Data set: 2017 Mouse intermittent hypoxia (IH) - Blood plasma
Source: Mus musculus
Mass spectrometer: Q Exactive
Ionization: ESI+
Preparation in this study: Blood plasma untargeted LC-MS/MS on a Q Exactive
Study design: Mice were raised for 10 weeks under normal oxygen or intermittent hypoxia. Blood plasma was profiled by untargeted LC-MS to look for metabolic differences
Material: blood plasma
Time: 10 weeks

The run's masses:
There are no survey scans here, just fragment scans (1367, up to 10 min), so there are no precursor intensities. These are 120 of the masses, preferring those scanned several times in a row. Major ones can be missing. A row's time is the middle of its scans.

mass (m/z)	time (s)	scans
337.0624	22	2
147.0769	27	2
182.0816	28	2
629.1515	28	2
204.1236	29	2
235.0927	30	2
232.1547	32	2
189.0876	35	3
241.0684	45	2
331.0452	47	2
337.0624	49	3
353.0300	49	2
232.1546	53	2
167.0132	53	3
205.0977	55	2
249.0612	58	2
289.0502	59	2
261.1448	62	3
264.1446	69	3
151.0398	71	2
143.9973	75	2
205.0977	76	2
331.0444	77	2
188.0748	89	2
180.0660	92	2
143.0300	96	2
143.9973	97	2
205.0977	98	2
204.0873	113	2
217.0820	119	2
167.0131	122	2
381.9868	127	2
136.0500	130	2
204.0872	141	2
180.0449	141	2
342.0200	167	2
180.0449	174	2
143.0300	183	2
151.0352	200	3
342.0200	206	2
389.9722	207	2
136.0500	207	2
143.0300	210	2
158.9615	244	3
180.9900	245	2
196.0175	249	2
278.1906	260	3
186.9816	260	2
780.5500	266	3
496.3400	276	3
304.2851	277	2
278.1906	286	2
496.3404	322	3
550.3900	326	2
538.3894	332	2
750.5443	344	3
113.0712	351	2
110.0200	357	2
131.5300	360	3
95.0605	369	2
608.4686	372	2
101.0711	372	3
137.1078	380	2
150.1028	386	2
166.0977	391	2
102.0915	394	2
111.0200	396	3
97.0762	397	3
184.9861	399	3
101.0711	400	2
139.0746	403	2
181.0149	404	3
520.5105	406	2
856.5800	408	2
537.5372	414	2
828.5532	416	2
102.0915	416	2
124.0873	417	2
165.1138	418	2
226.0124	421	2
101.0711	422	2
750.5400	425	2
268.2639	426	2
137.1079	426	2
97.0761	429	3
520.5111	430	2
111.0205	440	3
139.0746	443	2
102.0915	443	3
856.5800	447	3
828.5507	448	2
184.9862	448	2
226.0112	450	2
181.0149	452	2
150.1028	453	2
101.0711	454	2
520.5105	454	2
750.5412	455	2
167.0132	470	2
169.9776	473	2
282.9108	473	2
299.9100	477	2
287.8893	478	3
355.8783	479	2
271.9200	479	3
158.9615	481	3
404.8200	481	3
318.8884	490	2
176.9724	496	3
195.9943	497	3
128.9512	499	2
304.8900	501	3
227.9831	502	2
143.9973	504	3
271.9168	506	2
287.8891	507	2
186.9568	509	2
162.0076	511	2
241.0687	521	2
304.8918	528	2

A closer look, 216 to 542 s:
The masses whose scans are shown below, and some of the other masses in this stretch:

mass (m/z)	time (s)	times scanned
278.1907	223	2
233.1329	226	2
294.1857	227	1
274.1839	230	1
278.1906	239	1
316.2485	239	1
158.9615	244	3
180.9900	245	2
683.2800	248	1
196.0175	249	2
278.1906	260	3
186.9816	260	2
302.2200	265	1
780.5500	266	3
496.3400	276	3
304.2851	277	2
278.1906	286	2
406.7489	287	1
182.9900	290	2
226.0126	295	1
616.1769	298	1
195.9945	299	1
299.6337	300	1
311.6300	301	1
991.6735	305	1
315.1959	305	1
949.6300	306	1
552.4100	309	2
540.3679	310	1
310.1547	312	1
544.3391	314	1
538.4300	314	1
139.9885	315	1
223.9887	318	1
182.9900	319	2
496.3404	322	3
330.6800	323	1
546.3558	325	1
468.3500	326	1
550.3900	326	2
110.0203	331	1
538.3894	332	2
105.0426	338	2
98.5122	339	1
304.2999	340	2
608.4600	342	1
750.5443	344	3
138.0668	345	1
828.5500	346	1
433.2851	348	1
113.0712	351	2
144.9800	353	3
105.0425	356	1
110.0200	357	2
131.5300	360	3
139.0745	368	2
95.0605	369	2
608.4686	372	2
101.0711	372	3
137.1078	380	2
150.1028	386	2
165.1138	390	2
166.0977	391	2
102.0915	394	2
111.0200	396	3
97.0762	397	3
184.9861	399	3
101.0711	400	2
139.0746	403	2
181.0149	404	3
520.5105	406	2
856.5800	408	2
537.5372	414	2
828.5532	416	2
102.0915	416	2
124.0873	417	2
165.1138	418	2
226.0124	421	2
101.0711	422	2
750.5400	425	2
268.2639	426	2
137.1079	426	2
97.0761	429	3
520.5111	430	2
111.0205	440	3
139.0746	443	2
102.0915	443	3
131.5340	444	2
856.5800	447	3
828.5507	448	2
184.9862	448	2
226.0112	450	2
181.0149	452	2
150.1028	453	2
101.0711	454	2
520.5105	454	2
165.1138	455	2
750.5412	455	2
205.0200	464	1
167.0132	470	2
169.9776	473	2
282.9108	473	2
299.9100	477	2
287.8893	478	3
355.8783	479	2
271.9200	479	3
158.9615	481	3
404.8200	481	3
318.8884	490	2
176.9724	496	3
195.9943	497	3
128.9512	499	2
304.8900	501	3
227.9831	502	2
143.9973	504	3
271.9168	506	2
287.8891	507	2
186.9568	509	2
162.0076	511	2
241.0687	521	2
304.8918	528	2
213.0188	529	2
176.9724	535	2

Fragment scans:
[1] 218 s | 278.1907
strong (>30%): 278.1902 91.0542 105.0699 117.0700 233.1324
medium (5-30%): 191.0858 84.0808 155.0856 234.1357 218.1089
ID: Putatively Amitriptyline (C20H23N, [M+H]+): CN(C)CCC=C1c2ccccc2CCc2ccccc21 A positional isomer or stereoisomer could give the same spectrum.

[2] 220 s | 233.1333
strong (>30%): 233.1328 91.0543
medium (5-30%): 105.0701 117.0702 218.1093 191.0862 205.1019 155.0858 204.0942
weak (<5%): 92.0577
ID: The ion is C18H17+.

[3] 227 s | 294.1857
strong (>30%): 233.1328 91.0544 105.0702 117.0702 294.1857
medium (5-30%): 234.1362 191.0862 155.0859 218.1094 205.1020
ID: Fragment formulas: 233.1328 C18H17+, 105.0702 C8H9+, 91.0544 C7H7+. The ion is C20H24NO+. Class: Dibenzocycloheptenes.

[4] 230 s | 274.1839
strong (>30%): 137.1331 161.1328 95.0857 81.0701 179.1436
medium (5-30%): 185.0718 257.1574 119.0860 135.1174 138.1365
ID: Fragments: 161.1328 C12H17+, 137.1331 C10H17+, 95.0857 C7H11+. The ion is C14H28NO2S+.

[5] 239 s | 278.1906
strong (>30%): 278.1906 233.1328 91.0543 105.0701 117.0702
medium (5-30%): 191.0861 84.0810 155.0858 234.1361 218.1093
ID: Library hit: Amitriptyline; C20H23N; [M+H]+; CN(C)CCC=C1c2ccccc2CCc2ccccc21.

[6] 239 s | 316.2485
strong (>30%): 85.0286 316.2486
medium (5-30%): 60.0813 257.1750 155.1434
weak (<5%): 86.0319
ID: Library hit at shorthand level: CAR 10:0 | C17H33NO4 | [M+H]+.

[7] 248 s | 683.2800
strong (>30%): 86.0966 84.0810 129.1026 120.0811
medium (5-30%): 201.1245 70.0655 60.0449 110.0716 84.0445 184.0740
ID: Fragments with one fitting formula: 129.1026 C6H13N2O+, 120.0811 C8H10N+, 86.0966 C5H12N+, 84.0810 C5H10N+, 70.0655 C4H8N+. Possible markers: 120.0811 (phenylalanine immonium), 84.0810 (lysine or pipecolate immonium), 70.0655 (proline immonium). No formula scored well. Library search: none.

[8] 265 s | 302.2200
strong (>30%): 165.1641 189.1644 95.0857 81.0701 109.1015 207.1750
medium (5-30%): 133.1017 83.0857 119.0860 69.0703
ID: Fragments with one fitting formula: 165.1641 C12H21+, 133.1017 C10H13+, 109.1015 C8H13+, 95.0857 C7H11+, 81.0701 C6H9+. No formula scored well. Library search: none.

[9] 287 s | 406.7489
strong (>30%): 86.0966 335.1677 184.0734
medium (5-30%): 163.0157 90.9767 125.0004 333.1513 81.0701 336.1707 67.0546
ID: Fragments with one fitting formula: 86.0966 C5H12N+, 81.0701 C6H9+, 67.0546 C5H7+. No formula scored well. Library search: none.

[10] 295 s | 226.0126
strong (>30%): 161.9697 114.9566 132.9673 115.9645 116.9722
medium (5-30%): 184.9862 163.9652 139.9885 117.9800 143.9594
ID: Reads as inorganic or metal-containing ion.

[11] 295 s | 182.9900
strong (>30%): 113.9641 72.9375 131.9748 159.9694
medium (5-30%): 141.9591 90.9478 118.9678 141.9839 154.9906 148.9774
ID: Reads as inorganic or metal-containing ion.

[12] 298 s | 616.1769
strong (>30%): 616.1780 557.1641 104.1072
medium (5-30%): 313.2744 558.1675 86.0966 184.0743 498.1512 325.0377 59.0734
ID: Fragments with one fitting formula: 104.1072 C5H14NO+, 86.0966 C5H12N+. Possible markers: 104.1072 (choline). No formula scored well. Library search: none.

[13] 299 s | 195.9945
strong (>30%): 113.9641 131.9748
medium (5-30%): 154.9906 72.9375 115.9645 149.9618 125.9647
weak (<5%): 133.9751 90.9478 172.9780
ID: Reads as inorganic or metal-containing ion.

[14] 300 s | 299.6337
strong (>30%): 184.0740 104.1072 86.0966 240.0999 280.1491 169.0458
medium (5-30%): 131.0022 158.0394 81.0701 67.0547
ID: Fragments with one fitting formula: 86.0966 C5H12N+, 81.0701 C6H9+, 67.0547 C5H7+. No formula scored well. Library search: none.

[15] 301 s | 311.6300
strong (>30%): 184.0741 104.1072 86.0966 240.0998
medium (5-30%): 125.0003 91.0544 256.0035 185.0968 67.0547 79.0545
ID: Fragments with one fitting formula: 104.1072 C5H14NO+, 91.0544 C7H7+, 86.0966 C5H12N+, 79.0545 C6H7+, 67.0547 C5H7+. Possible markers: 104.1072 (choline), 91.0544 (benzyl or tropylium). No formula scored well. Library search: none.

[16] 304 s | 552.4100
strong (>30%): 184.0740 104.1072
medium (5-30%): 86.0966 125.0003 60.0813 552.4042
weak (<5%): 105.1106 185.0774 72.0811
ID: Fragments with one fitting formula: 104.1072 C5H14NO+, 86.0966 C5H12N+, 60.0813 C3H10N+. Possible markers: 104.1072 (choline). No formula scored well. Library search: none.

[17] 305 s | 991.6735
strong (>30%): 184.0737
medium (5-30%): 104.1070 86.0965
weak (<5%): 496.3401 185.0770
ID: Fragment formulas: 184.0737 C5H15NO4P+, 104.1070 C5H14NO+. Tentative composition C48H101N2O14P2+.

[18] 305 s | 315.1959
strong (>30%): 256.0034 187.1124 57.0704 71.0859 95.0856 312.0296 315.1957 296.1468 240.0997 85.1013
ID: Fragments with one fitting formula: 95.0856 C7H11+, 85.1013 C6H13+, 71.0859 C5H11+, 57.0704 C4H9+. No formula scored well. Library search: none.

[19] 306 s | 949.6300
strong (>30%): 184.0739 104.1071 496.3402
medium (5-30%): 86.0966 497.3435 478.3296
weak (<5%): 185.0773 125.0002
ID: Fragments with one fitting formula: 104.1071 C5H14NO+, 86.0966 C5H12N+. Possible markers: 104.1071 (choline). No formula scored well. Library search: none.

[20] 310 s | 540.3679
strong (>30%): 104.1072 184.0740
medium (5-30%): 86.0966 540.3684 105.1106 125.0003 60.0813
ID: Likely formula C26H54NO8P ([M+H]+, ion C26H55NO8P+).

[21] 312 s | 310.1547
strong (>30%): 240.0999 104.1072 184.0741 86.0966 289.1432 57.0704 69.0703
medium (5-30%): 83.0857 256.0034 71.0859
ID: Fragments with one fitting formula: 104.1072 C5H14NO+, 86.0966 C5H12N+, 83.0857 C6H11+, 69.0703 C5H9+, 57.0704 C4H9+. Possible markers: 104.1072 (choline). No formula scored well. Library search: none.

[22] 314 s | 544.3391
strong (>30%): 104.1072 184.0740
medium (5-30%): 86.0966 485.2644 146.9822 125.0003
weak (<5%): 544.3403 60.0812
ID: Losses from the precursor: C3H9N to 485.2644. A weak lead: LPC 20:4, C28H50NO7P, [M+H]+.

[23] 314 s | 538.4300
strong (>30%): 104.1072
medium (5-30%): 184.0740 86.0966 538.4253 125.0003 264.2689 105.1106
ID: Fragments with one fitting formula: 104.1072 C5H14NO+, 86.0966 C5H12N+. Possible markers: 104.1072 (choline). No formula scored well. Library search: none.

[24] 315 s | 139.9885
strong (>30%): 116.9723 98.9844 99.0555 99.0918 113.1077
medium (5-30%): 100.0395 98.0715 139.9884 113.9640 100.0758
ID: No formula scored well. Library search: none.

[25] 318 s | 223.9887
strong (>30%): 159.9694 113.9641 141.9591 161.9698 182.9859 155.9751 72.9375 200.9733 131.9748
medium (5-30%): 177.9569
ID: Reads as inorganic or metal-containing ion.

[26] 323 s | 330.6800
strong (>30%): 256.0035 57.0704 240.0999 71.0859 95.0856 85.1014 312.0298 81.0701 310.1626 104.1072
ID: Fragments with one fitting formula: 95.0856 C7H11+, 85.1014 C6H13+, 81.0701 C6H9+, 71.0859 C5H11+, 57.0704 C4H9+. No formula scored well. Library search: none.

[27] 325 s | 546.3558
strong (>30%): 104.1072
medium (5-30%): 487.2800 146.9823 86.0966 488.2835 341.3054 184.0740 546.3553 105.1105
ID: Assigned ions: 487.2800 C23H45NaO7P+, 341.3054 C21H41O3+, 146.9823 C2H5NaO4P+, 104.1072 C5H14NO+, 86.0966 C5H12N+. Likely formula C26H54NO7P ([M+Na]+, ion C26H54NNaO7P+).

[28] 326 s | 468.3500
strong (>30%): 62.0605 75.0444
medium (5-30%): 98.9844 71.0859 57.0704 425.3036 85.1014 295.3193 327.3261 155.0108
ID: Fragments with one fitting formula: 85.1014 C6H13+, 75.0444 C3H7O2+, 71.0859 C5H11+, 62.0605 C2H8NO+, 57.0704 C4H9+. Tentative formulas, best first: C30H46NO3+ 0.15; C27H50NO3S+ 0.11. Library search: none.

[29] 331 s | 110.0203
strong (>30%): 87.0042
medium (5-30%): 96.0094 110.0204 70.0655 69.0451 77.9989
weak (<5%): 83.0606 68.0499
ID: No formula scored well. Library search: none.

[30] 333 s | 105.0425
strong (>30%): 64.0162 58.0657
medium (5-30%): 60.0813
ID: Tentative composition C4H6N2Na+. This ion alone may not settle the call.

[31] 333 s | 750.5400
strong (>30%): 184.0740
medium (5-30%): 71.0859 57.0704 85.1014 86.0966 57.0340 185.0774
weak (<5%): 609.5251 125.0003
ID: Fragment formulas: 184.0740 C5H15NO4P+, 85.1014 C6H13+, 71.0859 C5H11+, 57.0704 C4H9+. Tentative composition C43H77NO7P+.

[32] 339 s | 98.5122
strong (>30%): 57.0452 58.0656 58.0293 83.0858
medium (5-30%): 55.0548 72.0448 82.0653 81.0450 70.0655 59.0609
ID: No formula scored well. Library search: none.

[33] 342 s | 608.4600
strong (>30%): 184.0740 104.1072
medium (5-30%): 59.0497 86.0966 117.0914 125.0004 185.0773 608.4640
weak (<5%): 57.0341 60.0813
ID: Fragments with one fitting formula: 117.0914 C6H13O2+, 104.1072 C5H14NO+, 86.0966 C5H12N+, 59.0497 C3H7O+. Possible markers: 104.1072 (choline). No formula scored well. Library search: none.

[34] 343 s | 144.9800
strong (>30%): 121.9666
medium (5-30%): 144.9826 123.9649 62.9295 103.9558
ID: Reads as inorganic or metal-containing ion.

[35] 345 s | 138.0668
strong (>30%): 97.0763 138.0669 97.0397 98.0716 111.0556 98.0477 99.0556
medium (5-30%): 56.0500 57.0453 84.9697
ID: Losses from the precursor: HCN to 111.0556. Fragments with one fitting formula: 111.0556 C5H7N2O+, 97.0397 C4H5N2O+, 57.0453 C2H5N2+, 56.0500 C3H6N+. No formula scored well. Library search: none.

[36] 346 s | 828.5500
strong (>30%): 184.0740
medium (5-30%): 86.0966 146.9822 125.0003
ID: Probably PC 40:9, C48H78NO8P, as [M+H]+.

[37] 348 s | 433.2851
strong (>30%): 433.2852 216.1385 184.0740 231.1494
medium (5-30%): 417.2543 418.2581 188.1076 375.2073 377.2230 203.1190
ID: Losses from the precursor: C4H8 to 377.2230. Tentative formulas, best first: C20H41N4O4S+ 0.42. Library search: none.

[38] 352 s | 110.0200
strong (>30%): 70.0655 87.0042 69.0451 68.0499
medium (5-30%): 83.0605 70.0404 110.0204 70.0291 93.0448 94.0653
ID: Fragments with one fitting formula: 70.0291 C3H4NO+. No formula scored well. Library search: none.

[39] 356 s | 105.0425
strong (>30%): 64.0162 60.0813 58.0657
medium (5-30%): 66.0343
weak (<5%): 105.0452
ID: The ion is C4H6N2Na+. This ion alone may not settle the call.

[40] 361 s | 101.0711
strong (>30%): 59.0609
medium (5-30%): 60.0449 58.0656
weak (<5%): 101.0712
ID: Losses from the precursor: C2H2O to 59.0609. Likely formula C4H8N2O ([M+H]+, ion C4H9N2O+).
Candidates for C4H8N2O [M+H]+, with the chance of each:
  0.20 N-(1-aminoethylidene)acetamide, CC(=O)N=C(C)N
  0.05 N-(methyliminomethyl)acetamide, CN=CNC(C)=O
  0.75 something else

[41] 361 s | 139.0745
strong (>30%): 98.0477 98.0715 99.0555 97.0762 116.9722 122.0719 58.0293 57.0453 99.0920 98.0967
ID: Fragments with one fitting formula: 99.0555 C4H7N2O+, 98.0715 C4H8N3+, 97.0762 C5H9N2+. No formula scored well. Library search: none.

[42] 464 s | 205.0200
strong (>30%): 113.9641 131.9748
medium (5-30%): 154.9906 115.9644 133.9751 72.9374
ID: Reads as inorganic or metal-containing ion.

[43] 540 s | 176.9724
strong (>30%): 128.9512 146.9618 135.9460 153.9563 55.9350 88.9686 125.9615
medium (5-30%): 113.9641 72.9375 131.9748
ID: Reads as inorganic or metal-containing ion.

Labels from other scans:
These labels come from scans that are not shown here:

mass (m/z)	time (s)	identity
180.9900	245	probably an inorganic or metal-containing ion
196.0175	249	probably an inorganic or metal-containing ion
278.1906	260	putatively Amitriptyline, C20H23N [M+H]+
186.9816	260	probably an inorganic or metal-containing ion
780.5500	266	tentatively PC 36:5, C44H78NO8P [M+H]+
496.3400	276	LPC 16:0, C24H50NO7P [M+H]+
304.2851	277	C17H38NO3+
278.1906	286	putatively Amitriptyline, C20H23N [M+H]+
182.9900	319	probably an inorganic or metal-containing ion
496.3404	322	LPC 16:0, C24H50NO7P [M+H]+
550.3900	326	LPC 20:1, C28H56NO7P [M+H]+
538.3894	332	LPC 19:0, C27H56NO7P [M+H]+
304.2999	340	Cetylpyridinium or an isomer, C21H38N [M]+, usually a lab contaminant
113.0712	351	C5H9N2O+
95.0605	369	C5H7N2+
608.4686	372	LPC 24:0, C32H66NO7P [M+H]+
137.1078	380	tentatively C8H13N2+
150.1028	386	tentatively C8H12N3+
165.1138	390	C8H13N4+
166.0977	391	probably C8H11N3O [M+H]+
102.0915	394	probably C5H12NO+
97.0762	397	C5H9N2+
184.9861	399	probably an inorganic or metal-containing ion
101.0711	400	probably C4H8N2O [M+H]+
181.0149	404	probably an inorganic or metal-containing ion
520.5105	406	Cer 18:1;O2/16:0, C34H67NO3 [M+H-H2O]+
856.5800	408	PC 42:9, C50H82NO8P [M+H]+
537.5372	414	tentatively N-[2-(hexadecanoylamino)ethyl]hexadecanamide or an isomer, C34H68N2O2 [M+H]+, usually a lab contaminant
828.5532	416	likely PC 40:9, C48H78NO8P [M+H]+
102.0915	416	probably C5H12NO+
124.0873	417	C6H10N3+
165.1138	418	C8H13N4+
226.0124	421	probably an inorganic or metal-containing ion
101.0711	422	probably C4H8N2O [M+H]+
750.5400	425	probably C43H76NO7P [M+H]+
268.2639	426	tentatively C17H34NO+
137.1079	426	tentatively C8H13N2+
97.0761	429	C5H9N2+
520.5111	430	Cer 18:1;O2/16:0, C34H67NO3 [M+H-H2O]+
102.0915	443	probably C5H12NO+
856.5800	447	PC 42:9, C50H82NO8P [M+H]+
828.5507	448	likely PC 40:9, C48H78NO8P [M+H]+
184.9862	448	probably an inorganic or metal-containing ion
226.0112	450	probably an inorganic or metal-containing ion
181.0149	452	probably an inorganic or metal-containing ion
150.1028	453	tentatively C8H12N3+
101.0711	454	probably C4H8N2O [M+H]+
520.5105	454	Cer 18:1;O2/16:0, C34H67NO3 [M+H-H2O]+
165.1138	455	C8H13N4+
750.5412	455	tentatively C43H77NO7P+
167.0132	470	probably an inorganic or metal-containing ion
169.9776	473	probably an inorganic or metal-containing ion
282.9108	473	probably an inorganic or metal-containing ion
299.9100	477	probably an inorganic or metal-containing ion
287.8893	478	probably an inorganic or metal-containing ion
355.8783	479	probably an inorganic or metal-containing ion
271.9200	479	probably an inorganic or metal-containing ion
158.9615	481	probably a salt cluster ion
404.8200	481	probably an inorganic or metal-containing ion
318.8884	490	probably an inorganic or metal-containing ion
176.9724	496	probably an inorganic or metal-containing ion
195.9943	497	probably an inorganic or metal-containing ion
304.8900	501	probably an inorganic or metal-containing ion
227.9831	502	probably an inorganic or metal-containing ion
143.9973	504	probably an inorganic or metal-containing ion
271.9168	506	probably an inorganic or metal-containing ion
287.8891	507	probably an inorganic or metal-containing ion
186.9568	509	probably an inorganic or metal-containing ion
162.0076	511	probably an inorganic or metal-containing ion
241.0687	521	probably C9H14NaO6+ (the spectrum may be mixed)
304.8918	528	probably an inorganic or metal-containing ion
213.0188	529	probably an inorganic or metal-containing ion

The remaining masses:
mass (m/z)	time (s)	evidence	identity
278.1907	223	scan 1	putatively Amitriptyline, C20H23N [M+H]+
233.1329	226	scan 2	C18H17+
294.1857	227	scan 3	C20H24NO+
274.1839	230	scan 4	C14H28NO2S+
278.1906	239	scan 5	putatively Amitriptyline, C20H23N [M+H]+
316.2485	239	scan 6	putatively CAR 10:0, C17H33NO4 [M+H]+
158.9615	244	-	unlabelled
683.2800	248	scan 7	unlabelled
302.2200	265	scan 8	unlabelled
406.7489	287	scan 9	unlabelled
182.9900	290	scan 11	probably an inorganic or metal-containing ion
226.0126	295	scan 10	probably an inorganic or metal-containing ion
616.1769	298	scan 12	unlabelled
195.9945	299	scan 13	probably an inorganic or metal-containing ion
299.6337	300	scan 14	unlabelled
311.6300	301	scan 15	unlabelled
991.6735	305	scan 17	tentatively C48H101N2O14P2+
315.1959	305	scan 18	unlabelled
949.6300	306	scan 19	unlabelled
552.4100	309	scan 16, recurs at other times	unlabelled (perhaps background, or a peak's tail)
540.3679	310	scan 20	probably C26H54NO8P [M+H]+
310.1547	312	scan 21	unlabelled
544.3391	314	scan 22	tentatively LPC 20:4, C28H50NO7P [M+H]+
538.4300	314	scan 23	unlabelled
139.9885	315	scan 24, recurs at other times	unlabelled (perhaps background, or a peak's tail)
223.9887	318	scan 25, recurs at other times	probably an inorganic or metal-containing ion (perhaps background, or a peak's tail)
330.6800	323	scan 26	unlabelled
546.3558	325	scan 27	probably C26H54NO7P [M+Na]+
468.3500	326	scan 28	unlabelled
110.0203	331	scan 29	unlabelled
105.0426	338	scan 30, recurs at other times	tentatively C4H6N2Na+ (perhaps background, or a peak's tail)
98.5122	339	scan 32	unlabelled
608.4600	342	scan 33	unlabelled
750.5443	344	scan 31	tentatively C43H77NO7P+
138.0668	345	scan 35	unlabelled
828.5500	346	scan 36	likely PC 40:9, C48H78NO8P [M+H]+
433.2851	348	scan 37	unlabelled
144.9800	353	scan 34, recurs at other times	probably an inorganic or metal-containing ion (perhaps background, or a peak's tail)
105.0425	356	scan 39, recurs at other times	probably C4H6N2Na+ (perhaps background, or a peak's tail)
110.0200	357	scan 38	unlabelled
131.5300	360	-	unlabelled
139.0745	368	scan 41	unlabelled
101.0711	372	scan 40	probably C4H8N2O [M+H]+
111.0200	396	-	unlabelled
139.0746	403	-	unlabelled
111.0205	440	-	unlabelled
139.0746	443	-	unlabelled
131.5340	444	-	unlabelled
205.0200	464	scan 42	probably an inorganic or metal-containing ion
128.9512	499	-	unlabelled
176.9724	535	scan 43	probably an inorganic or metal-containing ion